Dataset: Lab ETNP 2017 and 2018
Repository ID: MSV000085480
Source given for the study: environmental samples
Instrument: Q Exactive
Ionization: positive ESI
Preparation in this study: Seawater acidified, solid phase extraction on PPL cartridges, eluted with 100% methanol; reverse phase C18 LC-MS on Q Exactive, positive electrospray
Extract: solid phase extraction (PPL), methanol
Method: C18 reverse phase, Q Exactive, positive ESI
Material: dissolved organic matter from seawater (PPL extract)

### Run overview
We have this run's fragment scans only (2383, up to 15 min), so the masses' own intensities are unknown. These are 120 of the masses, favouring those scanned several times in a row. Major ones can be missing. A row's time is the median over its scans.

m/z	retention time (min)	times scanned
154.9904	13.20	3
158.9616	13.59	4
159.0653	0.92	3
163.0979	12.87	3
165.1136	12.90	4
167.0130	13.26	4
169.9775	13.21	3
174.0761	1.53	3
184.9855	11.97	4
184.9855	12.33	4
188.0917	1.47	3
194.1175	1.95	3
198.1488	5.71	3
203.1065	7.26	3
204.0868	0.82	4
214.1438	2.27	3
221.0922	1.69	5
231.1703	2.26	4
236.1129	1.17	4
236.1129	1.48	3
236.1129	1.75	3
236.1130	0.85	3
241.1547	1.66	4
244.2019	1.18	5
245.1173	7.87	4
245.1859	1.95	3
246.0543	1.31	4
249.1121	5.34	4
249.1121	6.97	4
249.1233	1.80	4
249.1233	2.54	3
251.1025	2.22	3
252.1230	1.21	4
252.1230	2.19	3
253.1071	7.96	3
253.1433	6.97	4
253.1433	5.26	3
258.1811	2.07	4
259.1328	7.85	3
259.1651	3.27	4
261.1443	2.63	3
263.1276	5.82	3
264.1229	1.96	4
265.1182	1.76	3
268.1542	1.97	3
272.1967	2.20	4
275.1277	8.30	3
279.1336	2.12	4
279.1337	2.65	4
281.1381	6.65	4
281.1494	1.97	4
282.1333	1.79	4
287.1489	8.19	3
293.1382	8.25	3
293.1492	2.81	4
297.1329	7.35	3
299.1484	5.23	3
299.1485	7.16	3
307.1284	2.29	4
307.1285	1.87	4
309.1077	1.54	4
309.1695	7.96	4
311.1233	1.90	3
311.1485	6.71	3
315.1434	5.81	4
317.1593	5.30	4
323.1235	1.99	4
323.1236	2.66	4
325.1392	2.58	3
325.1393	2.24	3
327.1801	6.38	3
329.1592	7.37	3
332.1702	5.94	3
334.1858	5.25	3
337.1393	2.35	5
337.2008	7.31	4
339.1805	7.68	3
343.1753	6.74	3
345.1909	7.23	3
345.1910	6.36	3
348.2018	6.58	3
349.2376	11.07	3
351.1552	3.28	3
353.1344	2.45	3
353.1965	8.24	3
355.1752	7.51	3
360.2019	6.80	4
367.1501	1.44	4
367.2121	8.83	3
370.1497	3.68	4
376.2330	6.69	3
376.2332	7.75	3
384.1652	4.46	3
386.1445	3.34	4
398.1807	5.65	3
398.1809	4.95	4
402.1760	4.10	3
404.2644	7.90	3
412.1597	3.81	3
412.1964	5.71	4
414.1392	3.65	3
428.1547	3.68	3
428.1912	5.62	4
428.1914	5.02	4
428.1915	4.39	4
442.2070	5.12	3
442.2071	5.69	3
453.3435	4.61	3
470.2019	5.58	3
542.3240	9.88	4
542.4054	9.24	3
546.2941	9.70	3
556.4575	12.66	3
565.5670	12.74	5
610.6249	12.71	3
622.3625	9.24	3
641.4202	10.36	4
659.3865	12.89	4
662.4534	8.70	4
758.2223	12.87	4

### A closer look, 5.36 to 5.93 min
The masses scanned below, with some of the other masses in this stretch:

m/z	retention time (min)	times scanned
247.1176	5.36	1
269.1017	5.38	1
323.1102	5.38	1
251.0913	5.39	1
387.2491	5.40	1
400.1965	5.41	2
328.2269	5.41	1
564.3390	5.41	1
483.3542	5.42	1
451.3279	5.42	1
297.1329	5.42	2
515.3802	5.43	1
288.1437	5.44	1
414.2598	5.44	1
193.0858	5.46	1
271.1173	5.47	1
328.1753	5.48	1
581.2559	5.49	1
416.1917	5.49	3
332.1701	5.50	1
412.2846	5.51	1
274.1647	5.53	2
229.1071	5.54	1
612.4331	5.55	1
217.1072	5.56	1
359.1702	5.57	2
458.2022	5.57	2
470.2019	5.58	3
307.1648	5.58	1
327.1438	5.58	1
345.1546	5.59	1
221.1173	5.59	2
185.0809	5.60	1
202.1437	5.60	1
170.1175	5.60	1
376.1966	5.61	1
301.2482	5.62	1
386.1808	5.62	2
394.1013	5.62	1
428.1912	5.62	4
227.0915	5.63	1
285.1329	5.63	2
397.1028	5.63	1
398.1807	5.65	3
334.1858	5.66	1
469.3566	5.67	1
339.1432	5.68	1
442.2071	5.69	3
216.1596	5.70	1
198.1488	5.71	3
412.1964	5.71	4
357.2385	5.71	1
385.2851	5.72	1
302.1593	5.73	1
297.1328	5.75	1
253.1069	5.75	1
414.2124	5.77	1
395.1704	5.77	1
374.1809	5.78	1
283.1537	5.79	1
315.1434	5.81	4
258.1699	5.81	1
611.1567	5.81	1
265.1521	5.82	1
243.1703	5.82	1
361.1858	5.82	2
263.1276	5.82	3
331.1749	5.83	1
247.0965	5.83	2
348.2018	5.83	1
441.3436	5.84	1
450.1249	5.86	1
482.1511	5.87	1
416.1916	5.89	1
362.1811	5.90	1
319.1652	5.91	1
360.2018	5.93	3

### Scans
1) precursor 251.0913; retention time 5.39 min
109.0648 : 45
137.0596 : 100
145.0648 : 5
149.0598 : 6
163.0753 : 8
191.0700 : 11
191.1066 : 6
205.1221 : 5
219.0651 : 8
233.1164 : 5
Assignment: Ion formula C13H15O5+; adduct and structure open. Confidence 1.00.
Peaks:
m/z 109.0648 C7H9O+
m/z 137.0596 C8H9O2+
m/z 145.0648 C10H9O+
m/z 149.0598 C9H9O2+
m/z 163.0753 C10H11O2+ loss of C3H4O3
m/z 191.0700 C11H11O3+ loss of C2H4O2
m/z 219.0651 C12H11O4+ loss of CH4O

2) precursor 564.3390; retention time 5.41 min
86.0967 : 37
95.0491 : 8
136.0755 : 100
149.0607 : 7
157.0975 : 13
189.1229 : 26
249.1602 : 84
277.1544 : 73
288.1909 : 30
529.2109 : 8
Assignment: Ion C28H46N5O7+, likely [M+H]+ of C28H45N5O7; structure open. Confidence 0.97.
Peaks:
m/z 86.0967 C5H12N+
m/z 95.0491 C6H7O+
m/z 136.0755 C8H10NO+
m/z 157.0975 C7H13N2O2+
m/z 189.1229 C8H17N2O3+
m/z 249.1602 C14H21N2O2+
m/z 277.1544 C15H21N2O3+
m/z 288.1909 C13H26N3O4+

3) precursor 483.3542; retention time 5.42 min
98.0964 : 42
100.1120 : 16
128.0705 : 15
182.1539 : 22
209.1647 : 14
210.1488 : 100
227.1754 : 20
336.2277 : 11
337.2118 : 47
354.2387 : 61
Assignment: Ion C25H47N4O5+, likely [M+H]+ of C25H46N4O5; structure open. Confidence 0.88.
Peaks:
m/z 98.0964 C6H12N+
m/z 100.1120 C6H14N+
m/z 128.0705 C6H10NO2+
m/z 182.1539 C11H20NO+
m/z 209.1647 C12H21N2O+
m/z 210.1488 C12H20NO2+
m/z 227.1754 C12H23N2O2+
m/z 336.2277 C18H30N3O3+
m/z 337.2118 C18H29N2O4+
m/z 354.2387 C18H32N3O4+

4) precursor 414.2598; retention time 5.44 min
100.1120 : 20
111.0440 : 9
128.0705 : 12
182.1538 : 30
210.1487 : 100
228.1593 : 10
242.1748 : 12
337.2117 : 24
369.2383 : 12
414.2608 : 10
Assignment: Ion C20H36N3O6+, likely [M+H]+ of C20H35N3O6; structure open. Confidence 0.91.
Peaks:
m/z 100.1120 C6H14N+
m/z 111.0440 C6H7O2+
m/z 128.0705 C6H10NO2+
m/z 182.1538 C11H20NO+
m/z 210.1487 C12H20NO2+
m/z 228.1593 C12H22NO3+
m/z 242.1748 C13H24NO3+
m/z 337.2117 C18H29N2O4+ loss of C2H7NO2
m/z 369.2383 C19H33N2O5+ loss of CH3NO
m/z 414.2608 C20H36N3O6+ precursor

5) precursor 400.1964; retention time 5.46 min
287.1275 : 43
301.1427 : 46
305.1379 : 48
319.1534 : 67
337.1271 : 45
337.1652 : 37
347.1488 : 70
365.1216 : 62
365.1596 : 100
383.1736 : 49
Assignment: Ion C19H30NO8+, likely [M+NH4]+ of C19H26O8; structure open. Confidence 0.94.
Peaks:
m/z 287.1275 C17H19O4+
m/z 301.1427 C18H21O4+
m/z 305.1379 C17H21O5+
m/z 319.1534 C18H23O5+
m/z 337.1271 C17H21O7+
m/z 337.1652 C18H25O6+ loss of CH5NO2
m/z 347.1488 C19H23O6+ loss of 2 H2O + NH3
m/z 365.1596 C19H25O7+ loss of H2O + NH3

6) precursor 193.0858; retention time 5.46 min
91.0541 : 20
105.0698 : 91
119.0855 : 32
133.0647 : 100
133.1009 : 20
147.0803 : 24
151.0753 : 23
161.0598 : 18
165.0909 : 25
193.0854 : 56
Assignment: Ion formula C11H13O3+; adduct and structure open. Confidence 1.00.
Peaks:
m/z 91.0541 C7H7+
m/z 105.0698 C8H9+ loss of C3H4O3
m/z 119.0855 C9H11+ loss of C2H2O3
m/z 133.0647 C9H9O+ loss of C2H4O2
m/z 147.0803 C10H11O+ loss of CH2O2
m/z 151.0753 C9H11O2+ loss of C2H2O
m/z 161.0598 C10H9O2+ loss of CH4O
m/z 165.0909 C10H13O2+ loss of CO
m/z 193.0854 C11H13O3+ precursor

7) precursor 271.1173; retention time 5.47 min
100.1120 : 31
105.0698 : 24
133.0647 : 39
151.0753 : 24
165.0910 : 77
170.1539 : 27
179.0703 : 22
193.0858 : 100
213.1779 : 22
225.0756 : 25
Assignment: Ion C13H19O6+, likely [M+H]+ of C13H18O6; structure open. Confidence 0.96.
Peaks:
m/z 105.0698 C8H9+
m/z 133.0647 C9H9O+
m/z 151.0753 C9H11O2+
m/z 165.0910 C10H13O2+
m/z 179.0703 C10H11O3+ loss of C3H8O3
m/z 193.0858 C11H13O3+ loss of C2H6O3
m/z 225.0756 C11H13O5+ loss of C2H6O

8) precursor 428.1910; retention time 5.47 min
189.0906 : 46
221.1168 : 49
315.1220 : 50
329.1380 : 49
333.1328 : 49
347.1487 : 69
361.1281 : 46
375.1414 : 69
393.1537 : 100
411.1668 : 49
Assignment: Ion C20H30NO9+, likely [M+NH4]+ of C20H26O9; structure open. Confidence 0.95.
Peaks:
m/z 189.0906 C12H13O2+
m/z 221.1168 C13H17O3+
m/z 315.1220 C18H19O5+
m/z 329.1380 C19H21O5+
m/z 333.1328 C18H21O6+
m/z 347.1487 C19H23O6+
m/z 361.1281 C19H21O7+
m/z 393.1537 C20H25O8+ loss of H2O + NH3

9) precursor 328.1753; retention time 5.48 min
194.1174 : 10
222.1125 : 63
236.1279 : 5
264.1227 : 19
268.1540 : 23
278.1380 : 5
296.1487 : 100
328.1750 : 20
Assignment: Ion formula C16H26NO6+; adduct and structure open. Confidence 1.00.
Peaks:
m/z 194.1174 C11H16NO2+
m/z 222.1125 C12H16NO3+
m/z 236.1279 C13H18NO3+ loss of C3H8O3
m/z 264.1227 C14H18NO4+
m/z 268.1540 C14H22NO4+ loss of C2H4O2
m/z 278.1380 C15H20NO4+
m/z 296.1487 C15H22NO5+ loss of CH4O
m/z 328.1750 C16H26NO6+ precursor

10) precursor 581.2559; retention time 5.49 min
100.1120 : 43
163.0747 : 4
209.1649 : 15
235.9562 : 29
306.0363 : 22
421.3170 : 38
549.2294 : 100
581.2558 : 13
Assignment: Precursor loses CH4O to 549.2294. Low-mass fragments fit 100.1120 C6H14N+. Formula candidates: C27H42N4O6PS+ 0.30. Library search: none.

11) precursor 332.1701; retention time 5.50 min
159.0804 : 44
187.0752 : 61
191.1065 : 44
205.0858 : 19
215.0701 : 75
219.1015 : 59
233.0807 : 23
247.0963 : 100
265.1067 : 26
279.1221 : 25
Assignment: Ion C15H26NO7+, likely [M+NH4]+ of C15H22O7; structure open. Confidence 0.99.
Peaks:
m/z 159.0804 C11H11O+
m/z 187.0752 C12H11O2+
m/z 191.1065 C12H15O2+
m/z 205.0858 C12H13O3+
m/z 215.0701 C13H11O3+
m/z 219.1015 C13H15O3+
m/z 233.0807 C13H13O4+
m/z 247.0963 C14H15O4+
m/z 265.1067 C14H17O5+
m/z 279.1221 C15H19O5+ loss of 2 H2O + NH3

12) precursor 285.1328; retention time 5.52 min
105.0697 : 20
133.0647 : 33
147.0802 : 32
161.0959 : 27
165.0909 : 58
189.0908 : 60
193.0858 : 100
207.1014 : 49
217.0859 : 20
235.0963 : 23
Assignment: Ion C14H21O6+, likely [M+H]+ of C14H20O6; structure open. Confidence 0.86.
Peaks:
m/z 105.0697 C8H9+
m/z 133.0647 C9H9O+
m/z 147.0802 C10H11O+
m/z 161.0959 C11H13O+
m/z 165.0909 C10H13O2+
m/z 189.0908 C12H13O2+
m/z 193.0858 C11H13O3+ loss of C3H8O3
m/z 207.1014 C12H15O3+ loss of C2H6O3
m/z 217.0859 C13H13O3+
m/z 235.0963 C13H15O4+

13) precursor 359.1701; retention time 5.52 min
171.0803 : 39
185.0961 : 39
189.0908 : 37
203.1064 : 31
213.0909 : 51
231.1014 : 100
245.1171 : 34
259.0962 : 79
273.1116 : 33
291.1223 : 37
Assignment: Ion C17H27O8+, likely [M+H]+ of C17H26O8; structure open. Confidence 0.95.
Peaks:
m/z 171.0803 C12H11O+
m/z 185.0961 C13H13O+
m/z 189.0908 C12H13O2+
m/z 213.0909 C14H13O2+
m/z 231.1014 C14H15O3+
m/z 245.1171 C15H17O3+
m/z 259.0962 C15H15O4+
m/z 273.1116 C16H17O4+
m/z 291.1223 C16H19O5+

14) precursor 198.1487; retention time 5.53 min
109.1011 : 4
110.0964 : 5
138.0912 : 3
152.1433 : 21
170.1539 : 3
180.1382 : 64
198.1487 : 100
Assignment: Ion formula C11H20NO2+; adduct and structure open. Confidence 1.00.
Peaks:
m/z 109.1011 C8H13+ loss of C3H7NO2
m/z 110.0964 C7H12N+ loss of C4H8O2
m/z 138.0912 C8H12NO+ loss of C3H8O
m/z 152.1433 C10H18N+ loss of CH2O2
m/z 170.1539 C10H20NO+ loss of CO
m/z 180.1382 C11H18NO+ loss of H2O
m/z 198.1487 C11H20NO2+ precursor

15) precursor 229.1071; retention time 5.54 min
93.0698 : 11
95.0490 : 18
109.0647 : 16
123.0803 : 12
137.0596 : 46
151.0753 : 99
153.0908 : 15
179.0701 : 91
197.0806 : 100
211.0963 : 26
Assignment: Ion C11H17O5+, likely [M+H]+ of C11H16O5; structure open. Confidence 0.99.
Peaks:
m/z 93.0698 C7H9+
m/z 95.0490 C6H7O+
m/z 109.0647 C7H9O+
m/z 123.0803 C8H11O+
m/z 137.0596 C8H9O2+ loss of C3H8O3
m/z 151.0753 C9H11O2+ loss of C2H6O3
m/z 153.0908 C9H13O2+ loss of C2H4O3
m/z 179.0701 C10H11O3+
m/z 197.0806 C10H13O4+ loss of CH4O
m/z 211.0963 C11H15O4+ loss of H2O

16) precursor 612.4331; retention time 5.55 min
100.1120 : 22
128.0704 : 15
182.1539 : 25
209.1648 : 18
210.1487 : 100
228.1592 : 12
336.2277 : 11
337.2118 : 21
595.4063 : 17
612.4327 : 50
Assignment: Ion C31H58N5O7+, likely [M+H]+ of C31H57N5O7; structure open. Confidence 0.98.
Peaks:
m/z 100.1120 C6H14N+
m/z 128.0704 C6H10NO2+
m/z 182.1539 C11H20NO+
m/z 209.1648 C12H21N2O+
m/z 210.1487 C12H20NO2+
m/z 228.1592 C12H22NO3+
m/z 336.2277 C18H30N3O3+
m/z 337.2118 C18H29N2O4+
m/z 595.4063 C31H55N4O7+ loss of NH3
m/z 612.4327 C31H58N5O7+ precursor

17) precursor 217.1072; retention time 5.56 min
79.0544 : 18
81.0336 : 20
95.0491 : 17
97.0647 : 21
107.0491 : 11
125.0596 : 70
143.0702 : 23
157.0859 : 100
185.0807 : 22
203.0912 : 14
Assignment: Ion C10H17O5+, likely [M+H]+ of C10H16O5; structure open. Confidence 0.97.
Peaks:
m/z 79.0544 C6H7+
m/z 81.0336 C5H5O+
m/z 95.0491 C6H7O+
m/z 97.0647 C6H9O+
m/z 107.0491 C7H7O+
m/z 125.0596 C7H9O2+ loss of C3H8O3
m/z 143.0702 C7H11O3+ loss of C3H6O2
m/z 157.0859 C8H13O3+ loss of C2H4O2
m/z 185.0807 C9H13O4+ loss of CH4O
m/z 203.0912 C9H15O5+ loss of CH2

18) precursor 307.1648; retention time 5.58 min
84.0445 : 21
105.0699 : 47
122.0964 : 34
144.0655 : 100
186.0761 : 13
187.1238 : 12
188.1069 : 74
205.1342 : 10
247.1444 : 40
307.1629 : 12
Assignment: Ion C16H23N2O4+, likely [M+H]+ of C16H22N2O4; structure open. Confidence 0.96.
Candidates for C16H22N2O4 [M+H]+, with the chance of each:
COC(=O)C(CCC(=O)NCCc1ccccc1)NC(C)=O (in silico) 0.21
none of these 0.79
Peaks:
m/z 84.0445 C4H6NO+
m/z 105.0699 C8H9+
m/z 122.0964 C8H12N+
m/z 144.0655 C6H10NO3+
m/z 186.0761 C8H12NO4+
m/z 187.1238 C12H15N2+
m/z 188.1069 C12H14NO+
m/z 205.1342 C12H17N2O+
m/z 247.1444 C14H19N2O2+ loss of C2H4O2
m/z 307.1629 C16H23N2O4+ precursor

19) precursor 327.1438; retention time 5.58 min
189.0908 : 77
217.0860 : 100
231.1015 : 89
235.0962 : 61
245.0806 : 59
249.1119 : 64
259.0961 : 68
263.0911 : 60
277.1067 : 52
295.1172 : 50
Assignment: Ion formula C16H23O7+; adduct and structure open. Confidence 1.00.
Peaks:
m/z 189.0908 C12H13O2+
m/z 217.0860 C13H13O3+
m/z 231.1015 C14H15O3+
m/z 235.0962 C13H15O4+ loss of C3H8O3
m/z 245.0806 C14H13O4+
m/z 249.1119 C14H17O4+ loss of C2H6O3
m/z 259.0961 C15H15O4+
m/z 263.0911 C14H15O5+
m/z 277.1067 C15H17O5+
m/z 295.1172 C15H19O6+ loss of CH4O

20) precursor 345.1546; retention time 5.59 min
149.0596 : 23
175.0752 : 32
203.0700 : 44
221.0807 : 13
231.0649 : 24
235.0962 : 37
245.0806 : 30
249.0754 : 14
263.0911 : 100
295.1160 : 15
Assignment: Ion C16H25O8+, likely [M+H]+ of C16H24O8; structure open. Confidence 0.97. Likely class: Carboxylic acids and derivatives.
Peaks:
m/z 149.0596 C9H9O2+
m/z 175.0752 C11H11O2+
m/z 231.0649 C13H11O4+
m/z 235.0962 C13H15O4+
m/z 245.0806 C14H13O4+
m/z 249.0754 C13H13O5+
m/z 263.0911 C14H15O5+

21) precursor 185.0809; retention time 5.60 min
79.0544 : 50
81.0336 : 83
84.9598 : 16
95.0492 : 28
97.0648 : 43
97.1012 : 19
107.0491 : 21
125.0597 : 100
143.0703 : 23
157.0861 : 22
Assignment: Ion formula C9H13O4+; adduct and structure open. Confidence 1.00.
Peaks:
m/z 79.0544 C6H7+
m/z 81.0336 C5H5O+
m/z 95.0492 C6H7O+ loss of C3H6O3
m/z 97.0648 C6H9O+ loss of C3H4O3
m/z 97.1012 C7H13+ loss of C2O4
m/z 107.0491 C7H7O+ loss of C2H6O3
m/z 125.0597 C7H9O2+ loss of C2H4O2
m/z 143.0703 C7H11O3+ loss of C2H2O
m/z 157.0861 C8H13O3+ loss of CO

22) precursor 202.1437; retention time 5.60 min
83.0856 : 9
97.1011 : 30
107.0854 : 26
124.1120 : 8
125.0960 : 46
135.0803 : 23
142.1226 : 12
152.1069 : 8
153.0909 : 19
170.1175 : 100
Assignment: Ion formula C10H20NO3+; adduct and structure open. Confidence 1.00. Likely class: Fatty Acyls.
Peaks:
m/z 83.0856 C6H11+
m/z 97.1011 C7H13+
m/z 107.0854 C8H11+
m/z 124.1120 C8H14N+ loss of C2H6O3
m/z 125.0960 C8H13O+ loss of C2H7NO2
m/z 135.0803 C9H11O+
m/z 142.1226 C8H16NO+ loss of C2H4O2
m/z 152.1069 C9H14NO+
m/z 153.0909 C9H13O2+
m/z 170.1175 C9H16NO2+ loss of CH4O

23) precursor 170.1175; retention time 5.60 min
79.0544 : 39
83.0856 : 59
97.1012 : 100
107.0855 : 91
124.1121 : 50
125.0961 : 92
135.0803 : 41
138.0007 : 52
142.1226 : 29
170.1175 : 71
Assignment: Ion formula C9H16NO2+; adduct and structure open. May be an in-source fragment. Confidence 1.00.
Peaks:
m/z 79.0544 C6H7+ loss of C3H9NO2
m/z 83.0856 C6H11+ loss of C3H5NO2
m/z 97.1012 C7H13+ loss of C2H3NO2
m/z 107.0855 C8H11+ loss of CH5NO2
m/z 124.1121 C8H14N+ loss of CH2O2
m/z 125.0961 C8H13O+ loss of CH3NO
m/z 135.0803 C9H11O+ loss of H2O + NH3
m/z 142.1226 C8H16NO+ loss of CO
m/z 170.1175 C9H16NO2+ precursor

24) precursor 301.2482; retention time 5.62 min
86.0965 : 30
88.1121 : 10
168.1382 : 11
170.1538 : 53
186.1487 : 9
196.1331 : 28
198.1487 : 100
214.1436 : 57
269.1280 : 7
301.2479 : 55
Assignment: Ion C16H33N2O3+, likely [M+H]+ of C16H32N2O3; structure open. Confidence 0.99. Likely class: Fatty Acyls.
Candidates for C16H32N2O3 [M+H]+, with the chance of each:
CCCCCNC(=O)CCCCC(=O)NCCCCCO (in silico) 0.18
none of these 0.82
Peaks:
m/z 86.0965 C5H12N+
m/z 88.1121 C5H14N+
m/z 168.1382 C10H18NO+
m/z 170.1538 C10H20NO+
m/z 186.1487 C10H20NO2+
m/z 198.1487 C11H20NO2+
m/z 214.1436 C11H20NO3+ loss of C5H13N
m/z 301.2479 C16H33N2O3+ precursor

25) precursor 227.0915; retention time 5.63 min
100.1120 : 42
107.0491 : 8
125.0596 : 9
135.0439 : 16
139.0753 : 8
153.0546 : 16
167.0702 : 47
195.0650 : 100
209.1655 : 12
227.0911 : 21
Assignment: Ion C11H15O5+, likely [M+H]+ of C11H14O5; structure open. Confidence 0.94.
Peaks:
m/z 107.0491 C7H7O+
m/z 125.0596 C7H9O2+
m/z 135.0439 C8H7O2+ loss of C3H8O3
m/z 139.0753 C8H11O2+ loss of C3H4O3
m/z 153.0546 C8H9O3+ loss of C3H6O2
m/z 167.0702 C9H11O3+ loss of C2H4O2
m/z 195.0650 C10H11O4+ loss of CH4O
m/z 227.0911 C11H15O5+ precursor

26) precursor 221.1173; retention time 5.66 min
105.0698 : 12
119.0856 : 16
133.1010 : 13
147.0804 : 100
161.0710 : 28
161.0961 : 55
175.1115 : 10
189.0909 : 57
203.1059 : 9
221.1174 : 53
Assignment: Ion formula C13H17O3+; adduct and structure open. Confidence 1.00.
Peaks:
m/z 105.0698 C8H9+
m/z 119.0856 C9H11+
m/z 133.1010 C10H13+ loss of C3H4O3
m/z 147.0804 C10H11O+ loss of C3H6O2
m/z 161.0961 C11H13O+ loss of C2H4O2
m/z 175.1115 C12H15O+ loss of CH2O2
m/z 189.0909 C12H13O2+ loss of CH4O
m/z 203.1059 C13H15O2+ loss of H2O
m/z 221.1174 C13H17O3+ precursor

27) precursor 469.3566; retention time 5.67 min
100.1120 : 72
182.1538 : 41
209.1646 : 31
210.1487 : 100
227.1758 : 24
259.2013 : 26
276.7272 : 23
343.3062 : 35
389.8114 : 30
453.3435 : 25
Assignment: Low-mass fragments fit 100.1120 C6H14N+. No confident formula. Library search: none.

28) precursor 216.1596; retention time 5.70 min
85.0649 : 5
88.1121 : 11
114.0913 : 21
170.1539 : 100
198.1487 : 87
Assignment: Ion C11H22NO3+, likely [M+H]+ of C11H21NO3; structure open. Confidence 1.00. Likely class: Fatty Acyls.
Candidates for C11H21NO3 [M+H]+, with the chance of each:
6-oxo-6-(pentylamino)hexanoic acid, CCCCCNC(=O)CCCCC(=O)O 0.39
6-(3-methylbutylamino)-6-oxohexanoic acid, CC(C)CCNC(=O)CCCCC(=O)O 0.19
6-(2-methylbutylamino)-6-oxohexanoic acid, CCC(C)CNC(=O)CCCCC(=O)O 0.09
none of these 0.33
Peaks:
m/z 85.0649 C5H9O+
m/z 88.1121 C5H14N+
m/z 114.0913 C6H12NO+
m/z 170.1539 C10H20NO+ loss of CH2O2
m/z 198.1487 C11H20NO2+ loss of H2O

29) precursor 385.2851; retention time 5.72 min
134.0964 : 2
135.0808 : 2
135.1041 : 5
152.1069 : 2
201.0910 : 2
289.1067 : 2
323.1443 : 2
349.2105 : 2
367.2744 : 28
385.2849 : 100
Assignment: Ion formula C24H37N2O2+; adduct and structure open. Confidence 0.96.
Peaks:
m/z 134.0964 C9H12N+
m/z 135.0808 C9H11O+
m/z 135.1041 C9H13N+•
m/z 152.1069 C9H14NO+
m/z 201.0910 C13H13O2+
m/z 367.2744 C24H35N2O+ loss of H2O
m/z 385.2849 C24H37N2O2+ precursor

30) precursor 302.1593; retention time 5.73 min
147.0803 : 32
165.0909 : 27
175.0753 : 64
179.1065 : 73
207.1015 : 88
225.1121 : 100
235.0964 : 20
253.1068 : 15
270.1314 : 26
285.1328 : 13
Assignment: Ion C14H24NO6+, likely [M+NH4]+ of C14H20O6; structure open. Confidence 1.00.
Peaks:
m/z 147.0803 C10H11O+
m/z 165.0909 C10H13O2+
m/z 175.0753 C11H11O2+
m/z 179.1065 C11H15O2+
m/z 207.1015 C12H15O3+
m/z 225.1121 C12H17O4+ loss of C2H7NO2
m/z 235.0964 C13H15O4+
m/z 253.1068 C13H17O5+
m/z 285.1328 C14H21O6+ loss of NH3

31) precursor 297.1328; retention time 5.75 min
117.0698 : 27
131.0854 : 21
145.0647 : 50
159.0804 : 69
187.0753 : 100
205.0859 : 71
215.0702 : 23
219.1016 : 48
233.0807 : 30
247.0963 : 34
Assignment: Ion formula C15H21O6+; adduct and structure open. Confidence 1.00.
Peaks:
m/z 117.0698 C9H9+
m/z 131.0854 C10H11+
m/z 145.0647 C10H9O+
m/z 159.0804 C11H11O+
m/z 187.0753 C12H11O2+
m/z 205.0859 C12H13O3+ loss of C3H8O3
m/z 215.0702 C13H11O3+
m/z 219.1016 C13H15O3+ loss of C2H6O3
m/z 233.0807 C13H13O4+
m/z 247.0963 C14H15O4+

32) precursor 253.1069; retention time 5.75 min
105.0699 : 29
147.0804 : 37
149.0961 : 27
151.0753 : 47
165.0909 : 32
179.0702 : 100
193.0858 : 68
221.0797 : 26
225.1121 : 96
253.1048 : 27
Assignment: Ion formula C13H17O5+; adduct and structure open. Confidence 1.00.
Peaks:
m/z 105.0699 C8H9+
m/z 147.0804 C10H11O+
m/z 149.0961 C10H13O+
m/z 151.0753 C9H11O2+
m/z 165.0909 C10H13O2+ loss of C3H4O3
m/z 179.0702 C10H11O3+ loss of C3H6O2
m/z 193.0858 C11H13O3+ loss of C2H4O2
m/z 225.1121 C12H17O4+ loss of CO
m/z 253.1048 C13H17O5+ precursor

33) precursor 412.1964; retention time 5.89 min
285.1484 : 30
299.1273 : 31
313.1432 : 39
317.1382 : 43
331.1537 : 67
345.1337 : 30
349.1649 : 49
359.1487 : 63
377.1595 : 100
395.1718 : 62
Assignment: Ion C20H30NO8+, likely [M+NH4]+ of C20H26O8; structure open. Confidence 0.96.
Peaks:
m/z 285.1484 C18H21O3+
m/z 299.1273 C18H19O4+
m/z 313.1432 C19H21O4+
m/z 317.1382 C18H21O5+
m/z 331.1537 C19H23O5+
m/z 345.1337 C19H21O6+
m/z 349.1649 C19H25O6+ loss of CH5NO2
m/z 359.1487 C20H23O6+ loss of 2 H2O + NH3
m/z 377.1595 C20H25O7+ loss of H2O + NH3

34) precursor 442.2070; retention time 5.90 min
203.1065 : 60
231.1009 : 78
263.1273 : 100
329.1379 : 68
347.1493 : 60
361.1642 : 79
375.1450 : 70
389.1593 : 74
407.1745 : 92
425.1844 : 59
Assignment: Ion formula C21H32NO9+; adduct and structure open. Confidence 0.97.
Peaks:
m/z 203.1065 C13H15O2+
m/z 231.1009 C14H15O3+
m/z 263.1273 C15H19O4+
m/z 329.1379 C19H21O5+
m/z 347.1493 C19H23O6+
m/z 361.1642 C20H25O6+
m/z 375.1450 C20H23O7+
m/z 389.1593 C21H25O7+ loss of 2 H2O + NH3

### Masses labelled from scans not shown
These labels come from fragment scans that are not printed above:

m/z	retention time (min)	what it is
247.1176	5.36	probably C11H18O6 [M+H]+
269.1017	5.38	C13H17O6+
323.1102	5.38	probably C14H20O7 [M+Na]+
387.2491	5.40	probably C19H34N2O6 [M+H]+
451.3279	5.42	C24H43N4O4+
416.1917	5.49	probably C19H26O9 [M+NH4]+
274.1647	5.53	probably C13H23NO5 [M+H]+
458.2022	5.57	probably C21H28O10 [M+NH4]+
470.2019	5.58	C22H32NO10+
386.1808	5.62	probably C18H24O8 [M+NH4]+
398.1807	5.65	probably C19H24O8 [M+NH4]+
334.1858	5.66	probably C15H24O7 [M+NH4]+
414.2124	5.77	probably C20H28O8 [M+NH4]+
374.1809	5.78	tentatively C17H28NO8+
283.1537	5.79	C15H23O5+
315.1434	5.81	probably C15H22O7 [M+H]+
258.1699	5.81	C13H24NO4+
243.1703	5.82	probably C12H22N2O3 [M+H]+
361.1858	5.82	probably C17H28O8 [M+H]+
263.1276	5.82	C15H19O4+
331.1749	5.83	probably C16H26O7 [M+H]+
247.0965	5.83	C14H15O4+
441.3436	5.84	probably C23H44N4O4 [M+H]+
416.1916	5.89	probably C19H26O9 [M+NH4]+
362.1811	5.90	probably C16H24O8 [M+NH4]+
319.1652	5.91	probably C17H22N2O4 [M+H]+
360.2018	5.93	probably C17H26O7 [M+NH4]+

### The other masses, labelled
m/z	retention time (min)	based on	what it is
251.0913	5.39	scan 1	C13H15O5+
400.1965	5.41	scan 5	probably C19H26O8 [M+NH4]+
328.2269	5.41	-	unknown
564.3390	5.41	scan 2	probably C28H45N5O7 [M+H]+
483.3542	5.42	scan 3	probably C25H46N4O5 [M+H]+
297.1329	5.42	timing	probably [M+H-H2O]+ of the molecule that gives 332.1701 (C15H22O7)
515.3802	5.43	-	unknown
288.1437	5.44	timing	probably [M+NH4]+ of the molecule that gives 271.1173 (C13H18O6)
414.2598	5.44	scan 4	probably C20H35N3O6 [M+H]+
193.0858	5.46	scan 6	C11H13O3+
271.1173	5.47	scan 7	probably C13H18O6 [M+H]+
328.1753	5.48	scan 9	C16H26NO6+
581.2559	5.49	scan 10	unknown
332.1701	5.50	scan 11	probably C15H22O7 [M+NH4]+
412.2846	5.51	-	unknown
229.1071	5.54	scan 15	probably C11H16O5 [M+H]+
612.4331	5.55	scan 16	probably C31H57N5O7 [M+H]+
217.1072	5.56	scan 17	probably C10H16O5 [M+H]+
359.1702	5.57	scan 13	probably C17H26O8 [M+H]+
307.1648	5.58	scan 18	probably C16H22N2O4 [M+H]+
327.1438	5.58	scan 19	C16H23O7+
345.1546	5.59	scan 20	probably C16H24O8 [M+H]+
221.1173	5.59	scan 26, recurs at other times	C13H17O3+ (perhaps background, or a peak's tail)
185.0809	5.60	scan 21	C9H13O4+
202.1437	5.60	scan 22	C10H20NO3+
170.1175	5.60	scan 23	C9H16NO2+
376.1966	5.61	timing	probably [M+NH4]+ of the molecule that gives 359.1702 (C17H26O8)
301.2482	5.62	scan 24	probably C16H32N2O3 [M+H]+
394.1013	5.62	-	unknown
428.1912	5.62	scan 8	probably C20H26O9 [M+NH4]+
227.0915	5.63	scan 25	probably C11H14O5 [M+H]+
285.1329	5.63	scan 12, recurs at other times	probably C14H20O6 [M+H]+ (perhaps background, or a peak's tail)
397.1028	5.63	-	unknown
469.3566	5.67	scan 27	unknown
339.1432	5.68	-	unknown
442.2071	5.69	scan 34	C21H32NO9+
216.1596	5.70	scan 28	probably C11H21NO3 [M+H]+
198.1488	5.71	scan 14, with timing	probably [M+H-H2O]+ of the molecule that gives 216.1596 (C11H21NO3)
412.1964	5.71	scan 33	probably C20H26O8 [M+NH4]+
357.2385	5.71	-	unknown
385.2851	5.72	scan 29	C24H37N2O2+
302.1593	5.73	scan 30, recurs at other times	probably C14H20O6 [M+NH4]+ (perhaps background, or a peak's tail)
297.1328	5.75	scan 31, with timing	probably [M+H-H2O]+ of the molecule that gives 315.1434 (C15H22O7)
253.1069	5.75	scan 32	C13H17O5+
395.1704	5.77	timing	probably [M+H]+ of the molecule that gives 412.1964 (C20H26O8)
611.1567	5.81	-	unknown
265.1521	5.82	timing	probably [M+Na]+ of the molecule that gives 243.1703 (C12H22N2O3)
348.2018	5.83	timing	probably [M+NH4]+ of the molecule that gives 331.1749 (C16H26O7)
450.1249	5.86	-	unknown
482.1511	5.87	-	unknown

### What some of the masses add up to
- At 5.47 min, 2 masses probably come from one molecule, C13H18O6: 271.1173 [M+H]+ and 288.1437 [M+NH4]+.
- At 5.50 min, 2 masses probably come from one molecule, C15H22O7: 332.1701 [M+NH4]+ and 297.1329 [M+H-H2O]+.
- At 5.57 min, 2 masses probably come from one molecule, C17H26O8: 359.1702 [M+H]+ and 376.1966 [M+NH4]+.
- At 5.70 min, 2 masses probably come from one molecule, C11H21NO3: 216.1596 [M+H]+ and 198.1488 [M+H-H2O]+.
- At 5.71 min, 2 masses probably come from one molecule, C20H26O8: 412.1964 [M+NH4]+ and 395.1704 [M+H]+.
- At 5.81 min, 2 masses probably come from one molecule, C15H22O7: 315.1434 [M+H]+ and 297.1328 [M+H-H2O]+.
- At 5.82 min, 2 masses probably come from one molecule, C12H22N2O3: 243.1703 [M+H]+ and 265.1521 [M+Na]+.
- At 5.83 min, 2 masses probably come from one molecule, C16H26O7: 331.1749 [M+H]+ and 348.2018 [M+NH4]+.